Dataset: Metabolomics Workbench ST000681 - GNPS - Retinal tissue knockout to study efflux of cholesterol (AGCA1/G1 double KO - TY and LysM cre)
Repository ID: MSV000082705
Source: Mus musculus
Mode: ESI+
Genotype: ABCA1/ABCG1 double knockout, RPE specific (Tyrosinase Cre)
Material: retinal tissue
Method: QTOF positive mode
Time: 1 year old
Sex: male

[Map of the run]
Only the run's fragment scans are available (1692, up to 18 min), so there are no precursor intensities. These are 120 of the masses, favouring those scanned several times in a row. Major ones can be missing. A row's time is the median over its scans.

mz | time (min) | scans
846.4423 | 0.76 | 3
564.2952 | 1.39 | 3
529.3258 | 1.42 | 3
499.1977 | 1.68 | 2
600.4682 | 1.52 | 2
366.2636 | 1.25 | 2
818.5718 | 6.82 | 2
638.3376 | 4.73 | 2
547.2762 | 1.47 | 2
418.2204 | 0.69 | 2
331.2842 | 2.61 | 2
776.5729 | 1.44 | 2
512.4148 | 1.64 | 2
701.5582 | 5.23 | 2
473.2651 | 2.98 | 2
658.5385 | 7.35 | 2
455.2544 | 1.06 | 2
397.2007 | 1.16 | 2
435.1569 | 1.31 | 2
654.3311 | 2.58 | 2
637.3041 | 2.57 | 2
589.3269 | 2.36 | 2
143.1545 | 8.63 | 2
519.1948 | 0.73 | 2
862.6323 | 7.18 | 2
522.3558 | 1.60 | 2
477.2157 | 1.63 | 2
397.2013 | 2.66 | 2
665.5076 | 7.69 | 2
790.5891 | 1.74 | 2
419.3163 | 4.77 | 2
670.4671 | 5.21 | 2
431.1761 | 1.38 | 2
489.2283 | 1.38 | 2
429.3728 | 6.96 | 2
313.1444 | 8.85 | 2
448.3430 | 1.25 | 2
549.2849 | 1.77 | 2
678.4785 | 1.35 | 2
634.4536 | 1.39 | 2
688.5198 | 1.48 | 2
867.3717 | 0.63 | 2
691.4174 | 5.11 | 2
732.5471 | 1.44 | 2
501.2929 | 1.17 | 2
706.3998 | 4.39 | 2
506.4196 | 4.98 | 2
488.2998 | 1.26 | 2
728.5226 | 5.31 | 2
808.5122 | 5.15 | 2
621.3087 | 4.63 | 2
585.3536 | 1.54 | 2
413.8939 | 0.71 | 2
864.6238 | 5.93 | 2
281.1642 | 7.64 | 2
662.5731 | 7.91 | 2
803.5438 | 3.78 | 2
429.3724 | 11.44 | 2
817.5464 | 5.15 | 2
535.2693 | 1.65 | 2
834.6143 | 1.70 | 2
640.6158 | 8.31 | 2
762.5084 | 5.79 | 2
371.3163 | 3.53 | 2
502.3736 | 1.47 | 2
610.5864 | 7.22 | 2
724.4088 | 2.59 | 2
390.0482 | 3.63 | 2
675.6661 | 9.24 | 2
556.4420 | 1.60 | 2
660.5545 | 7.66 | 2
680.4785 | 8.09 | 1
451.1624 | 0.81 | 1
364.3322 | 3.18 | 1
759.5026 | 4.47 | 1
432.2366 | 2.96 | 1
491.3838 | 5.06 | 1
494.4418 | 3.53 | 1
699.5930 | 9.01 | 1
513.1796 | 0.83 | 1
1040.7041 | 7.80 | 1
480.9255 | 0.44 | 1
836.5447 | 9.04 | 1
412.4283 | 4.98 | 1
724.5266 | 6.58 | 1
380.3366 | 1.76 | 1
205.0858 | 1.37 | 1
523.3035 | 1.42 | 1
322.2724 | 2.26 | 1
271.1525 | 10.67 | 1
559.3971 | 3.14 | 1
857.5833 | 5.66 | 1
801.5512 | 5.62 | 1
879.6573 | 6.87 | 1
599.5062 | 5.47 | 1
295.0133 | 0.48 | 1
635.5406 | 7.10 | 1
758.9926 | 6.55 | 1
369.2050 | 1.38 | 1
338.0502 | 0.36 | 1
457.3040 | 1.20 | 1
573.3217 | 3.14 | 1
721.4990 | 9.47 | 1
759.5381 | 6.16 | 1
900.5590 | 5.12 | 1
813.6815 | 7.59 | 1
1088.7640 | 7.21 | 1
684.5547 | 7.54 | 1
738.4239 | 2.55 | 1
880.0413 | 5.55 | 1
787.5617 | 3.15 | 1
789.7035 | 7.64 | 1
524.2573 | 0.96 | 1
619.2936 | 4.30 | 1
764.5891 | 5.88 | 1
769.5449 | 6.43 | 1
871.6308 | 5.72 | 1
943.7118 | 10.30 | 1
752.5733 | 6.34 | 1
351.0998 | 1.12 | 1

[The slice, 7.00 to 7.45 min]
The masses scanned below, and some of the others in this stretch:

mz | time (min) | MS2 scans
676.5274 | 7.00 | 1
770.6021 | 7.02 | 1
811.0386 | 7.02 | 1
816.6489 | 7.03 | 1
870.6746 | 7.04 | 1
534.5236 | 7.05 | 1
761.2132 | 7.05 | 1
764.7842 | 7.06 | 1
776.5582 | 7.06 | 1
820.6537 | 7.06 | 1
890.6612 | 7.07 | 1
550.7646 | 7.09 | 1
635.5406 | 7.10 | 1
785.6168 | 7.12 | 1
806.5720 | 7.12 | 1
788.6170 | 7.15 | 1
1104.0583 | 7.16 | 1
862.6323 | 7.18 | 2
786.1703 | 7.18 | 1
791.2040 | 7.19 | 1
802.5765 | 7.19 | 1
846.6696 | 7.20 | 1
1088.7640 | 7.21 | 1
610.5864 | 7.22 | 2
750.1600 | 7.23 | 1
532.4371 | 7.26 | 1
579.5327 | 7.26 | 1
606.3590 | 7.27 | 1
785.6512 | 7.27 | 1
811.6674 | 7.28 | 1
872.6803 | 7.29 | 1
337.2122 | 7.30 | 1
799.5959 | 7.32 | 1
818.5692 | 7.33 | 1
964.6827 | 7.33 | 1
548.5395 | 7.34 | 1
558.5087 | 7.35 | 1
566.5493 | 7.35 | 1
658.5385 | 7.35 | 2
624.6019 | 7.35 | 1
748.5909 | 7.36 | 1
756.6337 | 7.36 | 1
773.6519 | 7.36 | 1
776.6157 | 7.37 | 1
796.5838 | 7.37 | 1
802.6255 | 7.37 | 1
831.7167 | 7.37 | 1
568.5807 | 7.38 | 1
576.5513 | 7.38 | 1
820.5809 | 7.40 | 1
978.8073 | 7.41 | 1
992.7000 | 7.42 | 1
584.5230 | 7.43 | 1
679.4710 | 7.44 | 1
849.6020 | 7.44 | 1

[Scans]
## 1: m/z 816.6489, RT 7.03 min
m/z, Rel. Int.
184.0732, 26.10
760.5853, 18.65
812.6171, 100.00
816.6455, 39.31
Ion formula probably C46H91NO8P+. Some main peaks are unassigned, so the spectrum may be mixed.

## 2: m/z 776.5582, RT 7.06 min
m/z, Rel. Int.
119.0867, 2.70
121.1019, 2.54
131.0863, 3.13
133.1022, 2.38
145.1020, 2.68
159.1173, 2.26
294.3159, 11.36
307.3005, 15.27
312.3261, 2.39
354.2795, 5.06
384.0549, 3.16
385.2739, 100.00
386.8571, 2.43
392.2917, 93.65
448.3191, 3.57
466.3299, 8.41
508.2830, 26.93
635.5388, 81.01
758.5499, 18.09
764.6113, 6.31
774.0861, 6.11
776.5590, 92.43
A weak lead: PE O-40:7, C45H78NO7P, [M+H]+. Confidence 0.50.
Assigned peaks:
- 776.5590 = precursor
- 758.5499 = C45H77NO6P+ (loss of H2O)
- 508.2830 = C27H43NO6P+
- 392.2917 = C20H43NO4P+
- 307.3005 = C21H39O+
- 294.3159 = C20H40N+

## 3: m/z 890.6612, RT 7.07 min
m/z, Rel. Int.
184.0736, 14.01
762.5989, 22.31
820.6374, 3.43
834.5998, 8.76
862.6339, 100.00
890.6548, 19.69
Ion C52H93NO8P+, likely [M+H]+ of C52H92NO8P; structure open. This scan alone may not settle the call. Confidence 0.75.
Assigned peaks:
- 862.6339 = C50H89NO8P+ (loss of C2H4)
- 834.5998 = C48H85NO8P+ (loss of C4H8)
- 184.0736 = C5H15NO4P+

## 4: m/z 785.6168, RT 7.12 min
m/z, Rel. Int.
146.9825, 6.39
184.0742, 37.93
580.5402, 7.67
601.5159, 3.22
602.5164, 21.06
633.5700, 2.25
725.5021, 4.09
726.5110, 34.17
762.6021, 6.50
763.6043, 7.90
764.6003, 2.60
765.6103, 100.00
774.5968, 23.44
Ion formula probably C44H86N2O7P+.

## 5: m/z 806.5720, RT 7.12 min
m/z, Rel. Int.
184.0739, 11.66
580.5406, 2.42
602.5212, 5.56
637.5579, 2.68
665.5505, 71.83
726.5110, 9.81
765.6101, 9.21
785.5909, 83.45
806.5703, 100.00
Ion formula probably C46H81NO8P+.

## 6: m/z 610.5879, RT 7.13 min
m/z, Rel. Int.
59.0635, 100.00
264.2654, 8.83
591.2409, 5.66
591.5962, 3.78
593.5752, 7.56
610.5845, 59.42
Likely inorganic or metal-containing ion. This scan alone may not settle the call. Confidence 0.78.

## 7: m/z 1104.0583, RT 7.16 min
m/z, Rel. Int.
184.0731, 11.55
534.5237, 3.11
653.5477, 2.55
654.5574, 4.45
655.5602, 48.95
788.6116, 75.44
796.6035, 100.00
Ion formula probably C70H139N2O6+. This scan alone may not settle the call. Some main peaks are unassigned, so the spectrum may be mixed.

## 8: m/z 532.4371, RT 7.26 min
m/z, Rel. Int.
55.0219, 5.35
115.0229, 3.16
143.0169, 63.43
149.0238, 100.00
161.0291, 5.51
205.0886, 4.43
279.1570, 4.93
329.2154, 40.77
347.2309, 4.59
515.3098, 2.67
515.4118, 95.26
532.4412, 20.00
Neutral losses: NH3 to 515.4118. Ranked ion formulas (unconfirmed): C30H62NO4S+, score 0.24.

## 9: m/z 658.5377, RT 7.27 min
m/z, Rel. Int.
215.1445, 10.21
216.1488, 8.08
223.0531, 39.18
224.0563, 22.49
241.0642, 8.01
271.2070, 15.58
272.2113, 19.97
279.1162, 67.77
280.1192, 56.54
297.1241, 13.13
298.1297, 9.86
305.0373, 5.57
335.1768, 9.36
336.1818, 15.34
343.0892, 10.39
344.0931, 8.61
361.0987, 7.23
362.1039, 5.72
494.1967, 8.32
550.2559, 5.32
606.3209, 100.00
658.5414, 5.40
Ion formula probably C41H72NO5+. This scan alone may not settle the call.

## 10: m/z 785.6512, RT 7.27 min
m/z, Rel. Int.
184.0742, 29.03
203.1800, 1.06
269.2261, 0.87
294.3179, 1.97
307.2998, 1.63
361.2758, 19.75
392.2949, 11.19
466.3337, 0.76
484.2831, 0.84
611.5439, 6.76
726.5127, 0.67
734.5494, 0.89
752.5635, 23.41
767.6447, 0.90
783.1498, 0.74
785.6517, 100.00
sphingomyelin; SM 40:2;O2; C45H89N2O6P; [M+H]+.
Assigned peaks:
- 785.6517 = precursor
- 307.2998 = C21H39O+
- 294.3179 = C20H40N+
- 184.0742 = C5H15NO4P+

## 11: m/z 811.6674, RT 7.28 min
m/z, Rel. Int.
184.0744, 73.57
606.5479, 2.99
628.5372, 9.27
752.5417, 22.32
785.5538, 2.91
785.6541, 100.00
sphingomyelin; SM 42:3;O2; C47H91N2O6P; [M+H]+.
Assigned peaks:
- 785.6541 = C45H90N2O6P+ (loss of C2H2)
- 184.0744 = C5H15NO4P+

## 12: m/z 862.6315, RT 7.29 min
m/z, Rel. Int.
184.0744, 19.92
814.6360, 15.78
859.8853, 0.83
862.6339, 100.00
Ion C50H89NO8P+, likely [M+H]+ of C50H88NO8P; structure open. Confidence 0.81.
Assigned peaks:
- 862.6339 = precursor
- 184.0744 = C5H15NO4P+

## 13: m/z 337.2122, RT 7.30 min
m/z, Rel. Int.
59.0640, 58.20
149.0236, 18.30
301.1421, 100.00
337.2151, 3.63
Likely metal adduct ion. Confidence 0.54.

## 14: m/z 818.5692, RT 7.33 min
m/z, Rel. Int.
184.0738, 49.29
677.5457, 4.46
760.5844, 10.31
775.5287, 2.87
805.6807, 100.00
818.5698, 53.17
Ion formula probably C45H82NNaO8P+.

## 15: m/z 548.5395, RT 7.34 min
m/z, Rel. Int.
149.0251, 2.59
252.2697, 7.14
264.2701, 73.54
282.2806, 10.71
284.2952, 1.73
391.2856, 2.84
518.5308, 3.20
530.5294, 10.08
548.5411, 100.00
Ion formula C36H70NO2+; adduct and structure open. Confidence 1.00.
Assigned peaks:
- 548.5411 = precursor
- 530.5294 = C36H68NO+ (loss of H2O)
- 518.5308 = C35H68NO+ (loss of CH2O)
- 282.2806 = C18H36NO+
- 264.2701 = C18H34N+
- 252.2697 = C17H34N+

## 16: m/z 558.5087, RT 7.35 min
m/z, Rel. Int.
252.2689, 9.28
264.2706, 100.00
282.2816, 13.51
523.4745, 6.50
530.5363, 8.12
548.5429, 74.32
Ion formula C33H68NO5+; adduct and structure open. Confidence 0.98. Class: Glycerolipids. This scan alone may not settle the call.
Assigned peaks:
- 523.4745 = C33H63O4+ (loss of H2O + NH3)
- 282.2816 = C18H36NO+
- 264.2706 = C18H34N+
- 252.2689 = C17H34N+

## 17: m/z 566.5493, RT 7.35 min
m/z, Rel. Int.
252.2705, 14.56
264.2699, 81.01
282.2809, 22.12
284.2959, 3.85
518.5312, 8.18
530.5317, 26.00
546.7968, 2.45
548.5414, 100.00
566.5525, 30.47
The fragments point to ceramide: Cer 18:1;O2/18:0, C36H71NO3, [M+H]+. Double-bond positions are not determined.
Assigned peaks:
- 566.5525 = precursor
- 548.5414 = C36H70NO2+ (loss of H2O)
- 530.5317 = C36H68NO+ (loss of 2 H2O)
- 518.5312 = C35H68NO+ (loss of CH4O2)
- 282.2809 = C18H36NO+
- 264.2699 = C18H34N+
- 252.2705 = C17H34N+

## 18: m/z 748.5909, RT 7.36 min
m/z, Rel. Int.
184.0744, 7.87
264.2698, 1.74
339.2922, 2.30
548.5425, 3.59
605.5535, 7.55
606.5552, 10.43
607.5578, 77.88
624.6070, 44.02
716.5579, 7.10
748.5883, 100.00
Ranked ion formulas (unconfirmed): C41H83NO8P+, score 0.17.

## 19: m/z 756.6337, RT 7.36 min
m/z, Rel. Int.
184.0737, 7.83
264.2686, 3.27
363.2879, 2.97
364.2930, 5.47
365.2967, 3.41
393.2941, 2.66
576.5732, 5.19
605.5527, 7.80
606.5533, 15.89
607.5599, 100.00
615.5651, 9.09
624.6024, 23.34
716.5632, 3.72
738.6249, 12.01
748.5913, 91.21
Likely the lipid HexCer 38:1;O2 (C44H85NO8, [M+H]+). This scan alone may not settle the call. Confidence 0.88.
Assigned peaks:
- 738.6249 = C44H84NO7+ (loss of H2O)
- 605.5527 = C39H73O4+
- 576.5732 = C38H74NO2+

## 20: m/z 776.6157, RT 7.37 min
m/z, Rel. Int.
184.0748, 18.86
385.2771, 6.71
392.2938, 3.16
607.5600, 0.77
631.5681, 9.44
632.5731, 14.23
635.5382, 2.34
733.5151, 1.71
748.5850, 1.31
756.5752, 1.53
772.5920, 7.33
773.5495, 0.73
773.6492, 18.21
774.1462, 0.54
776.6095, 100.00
Lipid: PC 35:0 (C43H86NO8P, [M+H]+).
Assigned peaks:
- 776.6095 = precursor
- 748.5850 = C41H83NO8P+ (loss of C2H4)
- 635.5382 = C36H76O6P+
- 632.5731 = C37H79NO4P+
- 631.5681 = C41H75O4+
- 385.2771 = C25H37O3+

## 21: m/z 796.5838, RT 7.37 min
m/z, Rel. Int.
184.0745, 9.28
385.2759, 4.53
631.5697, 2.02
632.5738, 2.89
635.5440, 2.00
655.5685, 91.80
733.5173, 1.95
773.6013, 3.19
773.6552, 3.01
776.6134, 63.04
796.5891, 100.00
Ion formula C45H83NO8P+; adduct and structure open. Confidence 0.99.
Assigned peaks:
- 796.5891 = precursor
- 655.5685 = C43H75O4+
- 184.0745 = C5H15NO4P+

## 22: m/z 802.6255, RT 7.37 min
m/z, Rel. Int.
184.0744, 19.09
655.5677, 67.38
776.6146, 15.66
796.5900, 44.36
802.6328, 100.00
Ion formula probably C45H89NO8P+. Confidence 0.65.
Assigned peaks:
- 802.6328 = precursor
- 776.6146 = C43H87NO8P+ (loss of C2H2)
- 655.5677 = C43H75O4+
- 184.0744 = C5H15NO4P+

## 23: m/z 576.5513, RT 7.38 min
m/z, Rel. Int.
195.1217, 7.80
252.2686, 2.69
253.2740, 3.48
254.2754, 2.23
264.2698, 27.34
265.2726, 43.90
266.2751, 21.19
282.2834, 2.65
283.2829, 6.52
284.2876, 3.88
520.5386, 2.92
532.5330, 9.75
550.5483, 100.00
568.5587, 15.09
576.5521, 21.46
Ion formula probably C34H74NO5+. This scan alone may not settle the call.

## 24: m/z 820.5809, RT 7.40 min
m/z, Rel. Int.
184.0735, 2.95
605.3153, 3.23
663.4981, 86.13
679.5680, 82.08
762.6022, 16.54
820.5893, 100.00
Elutes with scan 20, and the two masses fit one molecule, C43H86NO8P, as [M+H]+ there and [M+2Na-H]+ here. Going by this scan only: [M+H]+ of PE 42:6, C47H82NO8P (rule-based lipid annotation).
Assigned peaks:
- 820.5893 = precursor
- 679.5680 = C45H75O4+
- 663.4981 = C36H72O8P+

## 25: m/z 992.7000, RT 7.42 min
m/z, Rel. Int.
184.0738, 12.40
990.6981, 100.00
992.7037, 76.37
Ion formula probably C54H99NNaO13+. This ion alone may not settle the call. Some main peaks are unassigned, so the spectrum may be mixed.

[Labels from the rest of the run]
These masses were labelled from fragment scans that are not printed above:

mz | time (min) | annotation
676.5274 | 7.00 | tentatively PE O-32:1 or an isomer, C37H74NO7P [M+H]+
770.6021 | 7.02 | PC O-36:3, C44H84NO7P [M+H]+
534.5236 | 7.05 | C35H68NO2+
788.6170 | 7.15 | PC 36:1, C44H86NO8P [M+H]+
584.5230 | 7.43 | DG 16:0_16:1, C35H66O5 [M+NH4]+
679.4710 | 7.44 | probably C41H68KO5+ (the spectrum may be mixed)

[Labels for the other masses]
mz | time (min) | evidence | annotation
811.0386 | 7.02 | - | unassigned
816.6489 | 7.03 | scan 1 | tentatively C46H91NO8P+ (the spectrum may be mixed)
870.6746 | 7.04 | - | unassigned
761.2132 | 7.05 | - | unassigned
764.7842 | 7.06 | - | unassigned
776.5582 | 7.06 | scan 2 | tentatively PE O-40:7, C45H78NO7P [M+H]+
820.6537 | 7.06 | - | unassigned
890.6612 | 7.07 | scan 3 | probably C52H92NO8P [M+H]+
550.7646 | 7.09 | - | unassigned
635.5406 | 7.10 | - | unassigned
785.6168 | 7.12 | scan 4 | tentatively C44H86N2O7P+
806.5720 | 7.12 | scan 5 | tentatively C46H81NO8P+
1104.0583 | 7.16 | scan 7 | tentatively C70H139N2O6+ (the spectrum may be mixed)
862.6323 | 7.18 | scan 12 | probably C50H88NO8P [M+H]+
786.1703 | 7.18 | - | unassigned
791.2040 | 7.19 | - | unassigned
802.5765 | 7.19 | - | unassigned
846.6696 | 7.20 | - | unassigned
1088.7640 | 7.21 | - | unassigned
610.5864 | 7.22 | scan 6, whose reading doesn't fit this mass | unassigned
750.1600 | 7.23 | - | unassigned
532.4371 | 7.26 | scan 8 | unassigned
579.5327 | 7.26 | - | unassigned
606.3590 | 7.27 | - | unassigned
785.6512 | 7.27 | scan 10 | SM 40:2;O2, C45H89N2O6P [M+H]+
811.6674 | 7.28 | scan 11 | SM 42:3;O2, C47H91N2O6P [M+H]+
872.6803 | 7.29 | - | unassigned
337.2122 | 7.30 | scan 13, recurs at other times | probably a metal adduct ion (perhaps background, or a peak's tail)
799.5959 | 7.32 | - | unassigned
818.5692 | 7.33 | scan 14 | tentatively C45H82NNaO8P+
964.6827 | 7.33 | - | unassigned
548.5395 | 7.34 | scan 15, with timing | probably [M+H-H2O]+ of the molecule that gives 566.5493 (Cer 18:1;O2/18:0)
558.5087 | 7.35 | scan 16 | probably C33H68NO5+
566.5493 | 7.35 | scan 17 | Cer 18:1;O2/18:0, C36H71NO3 [M+H]+
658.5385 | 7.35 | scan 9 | tentatively C41H72NO5+
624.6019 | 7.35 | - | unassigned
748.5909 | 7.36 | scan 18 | unassigned
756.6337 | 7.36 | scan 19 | likely HexCer 38:1;O2, C44H85NO8 [M+H]+
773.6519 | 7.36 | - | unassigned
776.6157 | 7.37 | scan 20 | PC 35:0, C43H86NO8P [M+H]+
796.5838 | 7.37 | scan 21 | C45H83NO8P+
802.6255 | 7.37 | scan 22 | tentatively C45H89NO8P+
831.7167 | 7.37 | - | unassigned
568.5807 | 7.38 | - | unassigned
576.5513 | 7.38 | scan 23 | tentatively C34H74NO5+
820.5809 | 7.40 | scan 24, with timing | PE 42:6, C47H82NO8P [M+H]+, though it may just be [M+2Na-H]+ of the molecule that gives 776.6157 (PC 35:0)
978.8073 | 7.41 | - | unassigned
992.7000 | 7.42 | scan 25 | tentatively C54H99NNaO13+ (the spectrum may be mixed)
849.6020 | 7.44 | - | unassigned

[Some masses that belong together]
- At 7.35 min, 2 masses probably come from one molecule, Cer 18:1;O2/18:0 (C36H71NO3): 566.5493 [M+H]+ and 548.5395 [M+H-H2O]+.